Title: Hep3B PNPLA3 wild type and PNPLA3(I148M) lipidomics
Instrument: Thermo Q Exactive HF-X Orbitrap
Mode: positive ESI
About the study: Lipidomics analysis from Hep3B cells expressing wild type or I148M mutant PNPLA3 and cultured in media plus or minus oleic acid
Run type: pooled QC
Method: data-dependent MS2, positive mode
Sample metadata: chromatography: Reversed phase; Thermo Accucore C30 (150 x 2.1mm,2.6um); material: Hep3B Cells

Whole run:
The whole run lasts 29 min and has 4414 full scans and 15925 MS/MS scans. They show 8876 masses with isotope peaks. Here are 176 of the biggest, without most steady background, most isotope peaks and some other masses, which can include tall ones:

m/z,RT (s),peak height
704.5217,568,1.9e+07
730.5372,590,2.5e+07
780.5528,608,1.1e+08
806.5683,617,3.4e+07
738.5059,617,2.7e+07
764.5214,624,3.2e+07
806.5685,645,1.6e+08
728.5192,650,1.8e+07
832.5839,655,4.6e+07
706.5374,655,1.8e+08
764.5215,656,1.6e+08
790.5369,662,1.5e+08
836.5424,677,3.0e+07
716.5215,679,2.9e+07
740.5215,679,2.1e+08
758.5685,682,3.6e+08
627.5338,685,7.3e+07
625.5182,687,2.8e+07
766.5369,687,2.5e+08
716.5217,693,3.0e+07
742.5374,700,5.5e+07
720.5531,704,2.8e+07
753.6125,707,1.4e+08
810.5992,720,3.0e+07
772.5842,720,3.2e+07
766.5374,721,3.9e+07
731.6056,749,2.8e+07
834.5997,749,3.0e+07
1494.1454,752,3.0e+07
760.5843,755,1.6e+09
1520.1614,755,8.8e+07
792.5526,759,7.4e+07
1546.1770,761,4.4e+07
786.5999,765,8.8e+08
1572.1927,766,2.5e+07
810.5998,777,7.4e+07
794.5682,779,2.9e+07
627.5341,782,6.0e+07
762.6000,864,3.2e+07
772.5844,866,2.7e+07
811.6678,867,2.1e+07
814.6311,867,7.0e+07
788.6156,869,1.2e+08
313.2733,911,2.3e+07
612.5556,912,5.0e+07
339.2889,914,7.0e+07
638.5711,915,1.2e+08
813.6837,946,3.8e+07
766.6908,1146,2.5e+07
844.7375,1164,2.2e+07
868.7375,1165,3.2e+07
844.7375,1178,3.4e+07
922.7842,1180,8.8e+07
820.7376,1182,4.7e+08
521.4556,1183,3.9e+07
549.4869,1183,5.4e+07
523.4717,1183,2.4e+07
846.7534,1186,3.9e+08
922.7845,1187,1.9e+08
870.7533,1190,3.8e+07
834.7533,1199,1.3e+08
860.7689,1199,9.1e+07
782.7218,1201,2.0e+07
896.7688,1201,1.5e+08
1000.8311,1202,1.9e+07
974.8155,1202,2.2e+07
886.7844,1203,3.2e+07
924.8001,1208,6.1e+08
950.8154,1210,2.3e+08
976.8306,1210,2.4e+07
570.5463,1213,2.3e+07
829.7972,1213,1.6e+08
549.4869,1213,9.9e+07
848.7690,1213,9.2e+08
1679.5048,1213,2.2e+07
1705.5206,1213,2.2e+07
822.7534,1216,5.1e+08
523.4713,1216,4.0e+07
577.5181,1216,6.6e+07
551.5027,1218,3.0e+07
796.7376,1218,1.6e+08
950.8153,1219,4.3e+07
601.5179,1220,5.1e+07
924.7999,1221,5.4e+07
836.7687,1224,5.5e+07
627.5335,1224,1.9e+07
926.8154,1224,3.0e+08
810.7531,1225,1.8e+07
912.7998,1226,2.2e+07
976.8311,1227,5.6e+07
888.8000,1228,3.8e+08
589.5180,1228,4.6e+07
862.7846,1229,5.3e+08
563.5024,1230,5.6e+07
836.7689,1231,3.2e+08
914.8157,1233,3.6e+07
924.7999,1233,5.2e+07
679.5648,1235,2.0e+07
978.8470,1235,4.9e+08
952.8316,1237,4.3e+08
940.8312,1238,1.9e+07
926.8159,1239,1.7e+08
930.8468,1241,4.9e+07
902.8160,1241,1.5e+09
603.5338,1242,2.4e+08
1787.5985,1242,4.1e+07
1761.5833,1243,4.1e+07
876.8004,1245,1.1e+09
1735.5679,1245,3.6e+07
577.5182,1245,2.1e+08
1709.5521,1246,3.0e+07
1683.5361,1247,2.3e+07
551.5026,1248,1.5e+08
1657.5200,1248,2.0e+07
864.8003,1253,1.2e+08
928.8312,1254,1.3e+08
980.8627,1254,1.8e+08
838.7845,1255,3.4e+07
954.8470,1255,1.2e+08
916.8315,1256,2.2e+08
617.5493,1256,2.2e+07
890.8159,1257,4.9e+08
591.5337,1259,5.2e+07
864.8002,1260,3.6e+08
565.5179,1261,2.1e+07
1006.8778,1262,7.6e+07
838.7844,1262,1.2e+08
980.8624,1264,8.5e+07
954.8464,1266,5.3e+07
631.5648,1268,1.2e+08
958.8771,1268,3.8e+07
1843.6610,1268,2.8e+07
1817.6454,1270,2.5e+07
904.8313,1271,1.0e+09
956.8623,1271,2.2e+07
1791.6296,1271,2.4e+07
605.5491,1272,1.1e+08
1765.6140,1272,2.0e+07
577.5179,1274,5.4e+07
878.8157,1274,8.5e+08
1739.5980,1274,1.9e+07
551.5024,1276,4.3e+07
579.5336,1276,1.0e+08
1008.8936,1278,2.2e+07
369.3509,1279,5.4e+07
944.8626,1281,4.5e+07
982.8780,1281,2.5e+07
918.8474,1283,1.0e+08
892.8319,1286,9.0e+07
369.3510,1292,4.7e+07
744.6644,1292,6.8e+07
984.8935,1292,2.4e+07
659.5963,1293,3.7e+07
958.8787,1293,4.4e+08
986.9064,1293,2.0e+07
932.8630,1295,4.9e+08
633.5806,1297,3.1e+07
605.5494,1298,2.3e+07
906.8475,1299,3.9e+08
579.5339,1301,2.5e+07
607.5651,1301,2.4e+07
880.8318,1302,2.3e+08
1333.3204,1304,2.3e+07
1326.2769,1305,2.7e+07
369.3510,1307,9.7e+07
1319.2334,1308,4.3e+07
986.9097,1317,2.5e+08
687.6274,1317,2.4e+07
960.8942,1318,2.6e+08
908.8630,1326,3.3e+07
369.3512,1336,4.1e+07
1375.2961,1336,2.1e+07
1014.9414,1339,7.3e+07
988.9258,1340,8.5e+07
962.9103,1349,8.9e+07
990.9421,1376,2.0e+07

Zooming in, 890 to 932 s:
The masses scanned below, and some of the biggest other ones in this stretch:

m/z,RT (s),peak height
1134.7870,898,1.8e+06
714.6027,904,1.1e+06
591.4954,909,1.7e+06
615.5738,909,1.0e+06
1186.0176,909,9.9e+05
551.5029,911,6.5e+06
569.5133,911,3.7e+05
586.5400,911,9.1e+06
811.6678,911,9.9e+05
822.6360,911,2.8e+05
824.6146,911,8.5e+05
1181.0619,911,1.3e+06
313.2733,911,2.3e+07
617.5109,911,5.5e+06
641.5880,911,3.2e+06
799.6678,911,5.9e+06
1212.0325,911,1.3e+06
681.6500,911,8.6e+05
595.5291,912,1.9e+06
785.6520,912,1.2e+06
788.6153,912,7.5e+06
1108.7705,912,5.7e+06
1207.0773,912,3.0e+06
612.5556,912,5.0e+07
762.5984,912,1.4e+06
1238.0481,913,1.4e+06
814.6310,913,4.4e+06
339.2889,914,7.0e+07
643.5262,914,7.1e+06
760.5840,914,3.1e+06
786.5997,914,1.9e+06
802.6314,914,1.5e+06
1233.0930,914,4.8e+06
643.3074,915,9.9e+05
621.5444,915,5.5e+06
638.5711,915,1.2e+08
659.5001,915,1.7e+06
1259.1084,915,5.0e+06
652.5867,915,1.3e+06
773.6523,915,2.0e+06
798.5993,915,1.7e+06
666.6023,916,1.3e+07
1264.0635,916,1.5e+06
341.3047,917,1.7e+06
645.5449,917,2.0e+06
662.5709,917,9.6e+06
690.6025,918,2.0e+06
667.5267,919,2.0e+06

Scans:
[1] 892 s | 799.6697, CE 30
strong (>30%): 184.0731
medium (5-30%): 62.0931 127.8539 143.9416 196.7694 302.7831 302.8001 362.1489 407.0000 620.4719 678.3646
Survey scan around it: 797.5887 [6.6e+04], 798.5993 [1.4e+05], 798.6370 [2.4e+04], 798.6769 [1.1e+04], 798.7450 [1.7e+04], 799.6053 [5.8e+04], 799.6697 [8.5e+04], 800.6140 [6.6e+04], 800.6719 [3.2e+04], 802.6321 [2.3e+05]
[M+H]+ of SM 41:2;O2, C46H91N2O6P (rule-based lipid annotation).
Fragment ions:
  m/z 184.0731 C5H15NO4P+

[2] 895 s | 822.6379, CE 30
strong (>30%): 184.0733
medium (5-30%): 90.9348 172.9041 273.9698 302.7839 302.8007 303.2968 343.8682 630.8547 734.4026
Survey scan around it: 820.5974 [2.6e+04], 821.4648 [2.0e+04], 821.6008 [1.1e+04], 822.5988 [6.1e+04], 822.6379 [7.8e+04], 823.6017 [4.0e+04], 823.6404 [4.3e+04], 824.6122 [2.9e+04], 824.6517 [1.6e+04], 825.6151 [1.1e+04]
ether phosphatidylcholine; PC O-40:5; C48H88NO7P; [M+H]+.
Fragment ions:
  m/z 184.0733 C5H15NO4P+

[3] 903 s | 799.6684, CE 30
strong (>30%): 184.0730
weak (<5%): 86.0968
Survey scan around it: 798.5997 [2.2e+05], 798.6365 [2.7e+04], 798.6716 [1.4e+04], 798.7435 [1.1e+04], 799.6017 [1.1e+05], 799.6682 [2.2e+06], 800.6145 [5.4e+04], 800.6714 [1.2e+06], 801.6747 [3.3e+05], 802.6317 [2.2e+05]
Lipid SM 41:2;O2 (C46H91N2O6P, [M+H]+); chains and positions are not fixed.
Fragment ions:
  m/z 86.0968 C5H12N+
  m/z 184.0730 C5H15NO4P+

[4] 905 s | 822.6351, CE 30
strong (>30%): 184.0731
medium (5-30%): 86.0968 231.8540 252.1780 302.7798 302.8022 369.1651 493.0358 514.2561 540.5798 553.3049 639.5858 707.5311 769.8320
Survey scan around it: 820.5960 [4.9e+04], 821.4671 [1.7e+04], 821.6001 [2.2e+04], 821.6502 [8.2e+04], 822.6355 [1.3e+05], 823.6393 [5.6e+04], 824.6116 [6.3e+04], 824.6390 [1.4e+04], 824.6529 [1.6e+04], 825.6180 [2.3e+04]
Lipid: PC O-40:5 (C48H88NO7P, [M+H]+). Only the total of carbons and double bonds is known.
Fragment ions:
  m/z 86.0968 C5H12N+
  m/z 184.0731 C5H15NO4P+
  m/z 639.5858 C40H80O3P+

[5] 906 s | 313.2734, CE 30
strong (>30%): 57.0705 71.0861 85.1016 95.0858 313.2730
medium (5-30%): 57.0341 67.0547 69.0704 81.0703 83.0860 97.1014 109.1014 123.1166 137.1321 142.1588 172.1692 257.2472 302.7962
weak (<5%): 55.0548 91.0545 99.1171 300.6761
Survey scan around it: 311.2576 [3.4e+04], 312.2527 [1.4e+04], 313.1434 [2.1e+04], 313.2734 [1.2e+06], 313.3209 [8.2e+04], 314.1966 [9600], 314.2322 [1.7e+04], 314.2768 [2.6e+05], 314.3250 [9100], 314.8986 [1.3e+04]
Lipid MG 16:0 (C19H38O4, [M+H-H2O]+); chains and positions are not fixed.
Fragment ions:
  m/z 55.0548 C4H7+
  m/z 57.0341 C3H5O+
  m/z 57.0705 C4H9+
  m/z 67.0547 C5H7+
  m/z 69.0704 C5H9+
  m/z 71.0861 C5H11+
  m/z 81.0703 C6H9+
  m/z 83.0860 C6H11+
  m/z 85.1016 C6H13+
  m/z 91.0545 C7H7+
  m/z 95.0858 C7H11+
  m/z 97.1014 C7H13+
  m/z 99.1171 C7H15+
  m/z 109.1014 C8H13+
  m/z 123.1166 C9H15+
  m/z 137.1321 C10H17+
  m/z 257.2472 C16H33O2+
  m/z 313.2730 C19H37O3+ (precursor)

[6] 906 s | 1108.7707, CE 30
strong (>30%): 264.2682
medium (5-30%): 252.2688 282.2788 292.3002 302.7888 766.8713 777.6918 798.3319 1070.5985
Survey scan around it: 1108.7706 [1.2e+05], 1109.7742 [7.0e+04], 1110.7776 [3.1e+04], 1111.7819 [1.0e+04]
Tentative composition C58H110NO18+.
Fragment ions:
  m/z 252.2688 C17H34N+
  m/z 264.2682 C18H34N+
  m/z 282.2788 C18H36NO+
  m/z 292.3002 C20H38N+
Structure candidates for C58H109NO18 [M+H]+, most likely first:
  22% CCCCCCCCCCCCCC=CC(O)C(COC1OC(CO)C(OC2OC(CO)C(OC3OC(CO)C(O)C(O)C3O)C(O)C2O)C(O)C1O)NC(=O)CCCCCCCCCCCCCCCCCCCCC
  6% iGb3Cer d18:1/22:0, CCCCCCCCCCCCCC=CC(O)C(COC1OC(CO)C(OC2OC(CO)C(O)C(OC3OC(CO)C(O)C(O)C3O)C2O)C(O)C1O)NC(=O)CCCCCCCCCCCCCCCCCCCCC
  72% not listed

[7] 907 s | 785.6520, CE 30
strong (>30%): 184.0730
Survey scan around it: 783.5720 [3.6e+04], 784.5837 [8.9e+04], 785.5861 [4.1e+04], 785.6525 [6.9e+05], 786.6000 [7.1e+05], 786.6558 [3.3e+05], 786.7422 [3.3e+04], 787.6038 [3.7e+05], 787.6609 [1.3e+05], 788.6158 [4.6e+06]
Fragments are those of a sphingomyelin. Mass fits SM 40:2;O2, C45H89N2O6P, as [M+H]+.
Fragment ions:
  m/z 184.0730 C5H15NO4P+

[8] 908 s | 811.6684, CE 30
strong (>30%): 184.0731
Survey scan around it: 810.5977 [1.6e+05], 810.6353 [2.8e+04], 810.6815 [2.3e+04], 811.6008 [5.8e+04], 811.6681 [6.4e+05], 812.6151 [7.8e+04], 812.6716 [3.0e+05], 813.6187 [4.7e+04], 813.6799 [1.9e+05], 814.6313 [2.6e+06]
Probably SM 42:3;O2, C47H91N2O6P, as [M+H]+.
Fragment ions:
  m/z 184.0731 C5H15NO4P+

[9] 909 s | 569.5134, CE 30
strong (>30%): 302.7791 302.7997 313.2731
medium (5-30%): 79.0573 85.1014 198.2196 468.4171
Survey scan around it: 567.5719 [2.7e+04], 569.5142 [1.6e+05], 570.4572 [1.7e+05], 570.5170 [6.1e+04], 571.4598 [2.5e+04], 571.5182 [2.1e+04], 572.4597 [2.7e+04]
Tentative composition C35H69O5+. Some main peaks are unassigned, so the spectrum may be mixed.

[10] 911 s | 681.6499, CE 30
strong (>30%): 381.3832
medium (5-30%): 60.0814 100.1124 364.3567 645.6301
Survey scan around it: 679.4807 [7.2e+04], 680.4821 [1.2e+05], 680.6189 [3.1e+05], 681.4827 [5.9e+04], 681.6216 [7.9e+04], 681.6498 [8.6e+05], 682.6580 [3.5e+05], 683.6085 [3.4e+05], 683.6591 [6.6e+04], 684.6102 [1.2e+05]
The ion is C42H85N2O4+.

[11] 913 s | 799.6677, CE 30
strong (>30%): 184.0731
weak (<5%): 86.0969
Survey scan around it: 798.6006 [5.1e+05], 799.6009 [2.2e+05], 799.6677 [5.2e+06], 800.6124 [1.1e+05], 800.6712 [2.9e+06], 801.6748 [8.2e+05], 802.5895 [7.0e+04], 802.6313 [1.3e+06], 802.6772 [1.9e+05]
Lipid SM 41:2;O2 (C46H91N2O6P, [M+H]+); chains and positions are not fixed.
Fragment ions:
  m/z 86.0969 C5H12N+
  m/z 184.0731 C5H15NO4P+

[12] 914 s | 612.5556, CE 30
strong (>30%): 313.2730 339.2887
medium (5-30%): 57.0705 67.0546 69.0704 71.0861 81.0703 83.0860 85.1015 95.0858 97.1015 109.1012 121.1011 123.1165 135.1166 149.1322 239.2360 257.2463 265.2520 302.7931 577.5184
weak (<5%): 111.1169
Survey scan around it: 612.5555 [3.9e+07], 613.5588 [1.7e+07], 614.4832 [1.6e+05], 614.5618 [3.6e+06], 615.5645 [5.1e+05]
Level 3: DG 16:0_18:1 | C37H70O5 | [M+NH4]+.
Fragment ions:
  m/z 57.0705 C4H9+
  m/z 67.0546 C5H7+
  m/z 69.0704 C5H9+
  m/z 71.0861 C5H11+
  m/z 81.0703 C6H9+
  m/z 83.0860 C6H11+
  m/z 85.1015 C6H13+
  m/z 95.0858 C7H11+
  m/z 97.1015 C7H13+
  m/z 109.1012 C8H13+
  m/z 111.1169 C8H15+
  m/z 121.1011 C9H13+
  m/z 123.1165 C9H15+
  m/z 135.1166 C10H15+
  m/z 149.1322 C11H17+

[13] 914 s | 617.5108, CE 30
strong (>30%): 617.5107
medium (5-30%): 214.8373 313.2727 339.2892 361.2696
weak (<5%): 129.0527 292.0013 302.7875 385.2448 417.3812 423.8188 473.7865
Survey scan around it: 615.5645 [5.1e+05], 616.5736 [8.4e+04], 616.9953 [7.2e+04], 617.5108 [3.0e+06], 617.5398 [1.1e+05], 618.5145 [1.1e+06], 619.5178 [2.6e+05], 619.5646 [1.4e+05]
Comes out with scan 12, and together they fit one molecule, C37H70O5, as [M+NH4]+ there and [M+Na]+ here. The ion is then C37H70NaO5+.

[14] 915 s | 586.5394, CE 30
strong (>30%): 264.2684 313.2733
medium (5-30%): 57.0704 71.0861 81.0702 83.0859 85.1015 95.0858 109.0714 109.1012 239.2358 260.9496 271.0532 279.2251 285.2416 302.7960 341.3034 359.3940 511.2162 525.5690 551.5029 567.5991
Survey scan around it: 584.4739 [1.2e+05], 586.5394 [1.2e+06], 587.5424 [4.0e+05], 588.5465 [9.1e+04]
The ion is C35H72NO5+.

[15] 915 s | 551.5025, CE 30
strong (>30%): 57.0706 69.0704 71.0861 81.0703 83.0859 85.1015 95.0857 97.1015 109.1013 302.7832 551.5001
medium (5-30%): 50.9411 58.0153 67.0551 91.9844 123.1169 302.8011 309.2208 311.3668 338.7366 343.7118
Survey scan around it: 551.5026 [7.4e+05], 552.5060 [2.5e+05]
Tentative composition C35H67O4+.
Fragment ions:
  m/z 57.0706 C4H9+
  m/z 67.0551 C5H7+
  m/z 69.0704 C5H9+
  m/z 71.0861 C5H11+
  m/z 81.0703 C6H9+
  m/z 83.0859 C6H11+
  m/z 85.1015 C6H13+
  m/z 95.0857 C7H11+
  m/z 97.1015 C7H13+
  m/z 109.1013 C8H13+
  m/z 123.1169 C9H15+
  m/z 551.5001 C35H67O4+ (precursor)

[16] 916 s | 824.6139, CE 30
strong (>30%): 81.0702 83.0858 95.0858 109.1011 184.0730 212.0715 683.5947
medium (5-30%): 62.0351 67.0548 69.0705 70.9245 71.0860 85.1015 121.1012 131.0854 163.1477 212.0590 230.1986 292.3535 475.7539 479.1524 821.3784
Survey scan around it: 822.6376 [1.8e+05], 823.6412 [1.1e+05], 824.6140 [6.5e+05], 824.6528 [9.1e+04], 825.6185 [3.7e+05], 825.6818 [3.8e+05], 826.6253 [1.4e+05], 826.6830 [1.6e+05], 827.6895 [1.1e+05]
Tentative composition C47H87NO8P+. A better scan would help confirm this.
Fragment ions:
  m/z 67.0548 C5H7+
  m/z 69.0705 C5H9+
  m/z 71.0860 C5H11+
  m/z 81.0702 C6H9+
  m/z 83.0858 C6H11+
  m/z 85.1015 C6H13+
  m/z 95.0858 C7H11+
  m/z 109.1011 C8H13+
  m/z 121.1012 C9H13+
  m/z 131.0854 C10H11+
  m/z 163.1477 C12H19+
  m/z 184.0730 C5H15NO4P+
  m/z 212.0715 C13H10NO2+

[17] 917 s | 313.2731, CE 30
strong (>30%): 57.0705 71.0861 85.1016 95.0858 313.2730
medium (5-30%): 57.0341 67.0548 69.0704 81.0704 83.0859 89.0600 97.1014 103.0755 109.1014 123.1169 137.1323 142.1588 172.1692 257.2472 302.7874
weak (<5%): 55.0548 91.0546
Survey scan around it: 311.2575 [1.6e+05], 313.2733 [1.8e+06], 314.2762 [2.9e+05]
The ion is C19H37O3+. Class: Glycerolipids. May be an in-source fragment.
Fragment ions:
  m/z 55.0548 C4H7+
  m/z 57.0341 C3H5O+
  m/z 57.0705 C4H9+
  m/z 67.0548 C5H7+
  m/z 69.0704 C5H9+
  m/z 71.0861 C5H11+
  m/z 81.0704 C6H9+
  m/z 83.0859 C6H11+
  m/z 85.1016 C6H13+
  m/z 91.0546 C7H7+
  m/z 95.0858 C7H11+
  m/z 97.1014 C7H13+
  m/z 103.0755 C5H11O2+
  m/z 109.1014 C8H13+
  m/z 123.1169 C9H15+
  m/z 137.1323 C10H17+
  m/z 257.2472 C16H33O2+
  m/z 313.2730 C19H37O3+ (precursor)

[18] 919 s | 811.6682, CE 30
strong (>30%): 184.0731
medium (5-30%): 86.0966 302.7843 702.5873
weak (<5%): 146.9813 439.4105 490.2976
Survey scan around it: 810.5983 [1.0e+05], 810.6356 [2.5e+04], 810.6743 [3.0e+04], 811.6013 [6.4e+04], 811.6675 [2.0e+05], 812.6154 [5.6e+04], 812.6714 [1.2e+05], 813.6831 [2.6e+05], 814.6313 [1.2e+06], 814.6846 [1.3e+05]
Probably SM 42:3;O2, C47H91N2O6P, as [M+H]+. A better scan would help confirm this.
Fragment ions:
  m/z 86.0966 C5H12N+
  m/z 184.0731 C5H15NO4P+

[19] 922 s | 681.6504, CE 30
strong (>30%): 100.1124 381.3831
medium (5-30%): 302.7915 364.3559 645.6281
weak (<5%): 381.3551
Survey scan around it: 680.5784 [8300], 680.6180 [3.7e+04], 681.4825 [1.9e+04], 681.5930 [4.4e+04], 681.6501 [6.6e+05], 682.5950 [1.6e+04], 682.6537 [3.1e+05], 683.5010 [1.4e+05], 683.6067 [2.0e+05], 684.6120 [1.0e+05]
The ion is C42H85N2O4+.

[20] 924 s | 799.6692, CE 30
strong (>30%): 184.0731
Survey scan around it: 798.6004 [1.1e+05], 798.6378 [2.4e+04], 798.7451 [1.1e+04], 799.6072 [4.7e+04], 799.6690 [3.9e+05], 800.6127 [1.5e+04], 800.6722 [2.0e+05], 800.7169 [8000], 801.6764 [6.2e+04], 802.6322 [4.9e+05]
Level 3: SM 41:2;O2 | C46H91N2O6P | [M+H]+.
Fragment ions:
  m/z 184.0731 C5H15NO4P+

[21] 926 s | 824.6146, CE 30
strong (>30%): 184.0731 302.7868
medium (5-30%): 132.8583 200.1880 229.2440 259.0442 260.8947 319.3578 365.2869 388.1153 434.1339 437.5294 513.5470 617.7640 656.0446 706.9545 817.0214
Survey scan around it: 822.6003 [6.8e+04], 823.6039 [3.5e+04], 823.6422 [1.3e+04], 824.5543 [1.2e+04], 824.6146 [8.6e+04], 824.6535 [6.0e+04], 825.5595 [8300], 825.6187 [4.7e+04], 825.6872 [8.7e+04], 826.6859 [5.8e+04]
The ion is C45H88NNaO8P+. This ion alone may not settle the call. Some main peaks are unassigned, so the spectrum may be mixed.

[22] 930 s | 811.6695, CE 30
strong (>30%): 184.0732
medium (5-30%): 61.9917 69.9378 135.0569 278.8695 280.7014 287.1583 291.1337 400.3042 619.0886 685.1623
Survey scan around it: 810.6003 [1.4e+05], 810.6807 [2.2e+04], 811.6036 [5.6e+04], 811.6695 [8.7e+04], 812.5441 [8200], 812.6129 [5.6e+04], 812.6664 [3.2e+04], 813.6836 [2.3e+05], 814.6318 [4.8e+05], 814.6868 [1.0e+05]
SM 42:3;O2, C47H91N2O6P, [M+H]+; sphingomyelin by its class-specific fragments.
Fragment ions:
  m/z 184.0732 C5H15NO4P+

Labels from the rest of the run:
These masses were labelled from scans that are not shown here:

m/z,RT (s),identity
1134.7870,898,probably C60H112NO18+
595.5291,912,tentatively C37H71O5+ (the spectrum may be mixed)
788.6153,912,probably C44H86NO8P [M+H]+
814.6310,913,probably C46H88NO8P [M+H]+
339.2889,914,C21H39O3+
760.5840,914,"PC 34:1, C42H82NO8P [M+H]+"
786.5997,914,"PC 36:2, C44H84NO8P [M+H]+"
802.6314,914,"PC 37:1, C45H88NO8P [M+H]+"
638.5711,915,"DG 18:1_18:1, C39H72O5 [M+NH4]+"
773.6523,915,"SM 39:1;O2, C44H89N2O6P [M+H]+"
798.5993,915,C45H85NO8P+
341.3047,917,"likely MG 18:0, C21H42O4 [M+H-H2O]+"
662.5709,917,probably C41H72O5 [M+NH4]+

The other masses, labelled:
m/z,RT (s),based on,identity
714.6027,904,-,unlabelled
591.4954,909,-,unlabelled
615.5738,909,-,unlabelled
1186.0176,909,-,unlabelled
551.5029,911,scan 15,tentatively C35H67O4+
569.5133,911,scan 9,tentatively C35H69O5+ (the spectrum may be mixed)
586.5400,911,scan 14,probably C35H72NO5+
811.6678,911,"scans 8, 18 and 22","likely SM 42:3;O2, C47H91N2O6P [M+H]+"
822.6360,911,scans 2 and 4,"PC O-40:5, C48H88NO7P [M+H]+"
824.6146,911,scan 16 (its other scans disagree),tentatively C47H87NO8P+
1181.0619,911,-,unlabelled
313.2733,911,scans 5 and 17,"MG 16:0, C19H38O4 [M+H-H2O]+"
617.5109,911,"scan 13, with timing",probably [M+Na]+ of the molecule that gives 612.5556 (DG 16:0_18:1)
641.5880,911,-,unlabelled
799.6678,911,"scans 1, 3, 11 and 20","SM 41:2;O2, C46H91N2O6P [M+H]+"
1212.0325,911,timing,probably [2M+Na]+ of the molecule that gives 612.5556 (DG 16:0_18:1)
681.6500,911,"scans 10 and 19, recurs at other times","probably C42H85N2O4+ (perhaps background, or a peak's tail)"
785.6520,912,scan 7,"SM 40:2;O2, C45H89N2O6P [M+H]+"
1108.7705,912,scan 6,tentatively C58H110NO18+
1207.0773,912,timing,probably [2M+NH4]+ of the molecule that gives 612.5556 (DG 16:0_18:1)
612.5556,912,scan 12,"DG 16:0_18:1, C37H70O5 [M+NH4]+"
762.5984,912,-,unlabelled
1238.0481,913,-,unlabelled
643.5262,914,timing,probably [M+Na]+ of the molecule that gives 638.5711 (DG 18:1_18:1)
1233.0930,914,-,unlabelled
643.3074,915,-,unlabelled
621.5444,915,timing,probably [M+H]+ of the molecule that gives 638.5711 (DG 18:1_18:1)
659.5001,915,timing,probably [M+K]+ of the molecule that gives 638.5711 (DG 18:1_18:1)
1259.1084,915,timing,probably [2M+NH4]+ of the molecule that gives 638.5711 (DG 18:1_18:1)
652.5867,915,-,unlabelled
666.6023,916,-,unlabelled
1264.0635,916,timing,probably [2M+Na]+ of the molecule that gives 638.5711 (DG 18:1_18:1)
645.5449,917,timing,probably [M+H]+ of the molecule that gives 662.5709 (C41H72O5)
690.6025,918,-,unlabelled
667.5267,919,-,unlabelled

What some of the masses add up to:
- At 912 s, 4 masses probably come from one molecule, DG 16:0_18:1 (C37H70O5): 612.5556 [M+NH4]+, 617.5109 [M+Na]+, 1212.0325 [2M+Na]+ and 1207.0773 [2M+NH4]+.
- At 915 s, 6 masses probably come from one molecule, DG 18:1_18:1 (C39H72O5): 638.5711 [M+NH4]+, 621.5444 [M+H]+, 643.5262 [M+Na]+, 659.5001 [M+K]+, 1264.0635 [2M+Na]+ and 1259.1084 [2M+NH4]+.
- At 917 s, 2 masses probably come from one molecule, C41H72O5: 662.5709 [M+NH4]+ and 645.5449 [M+H]+.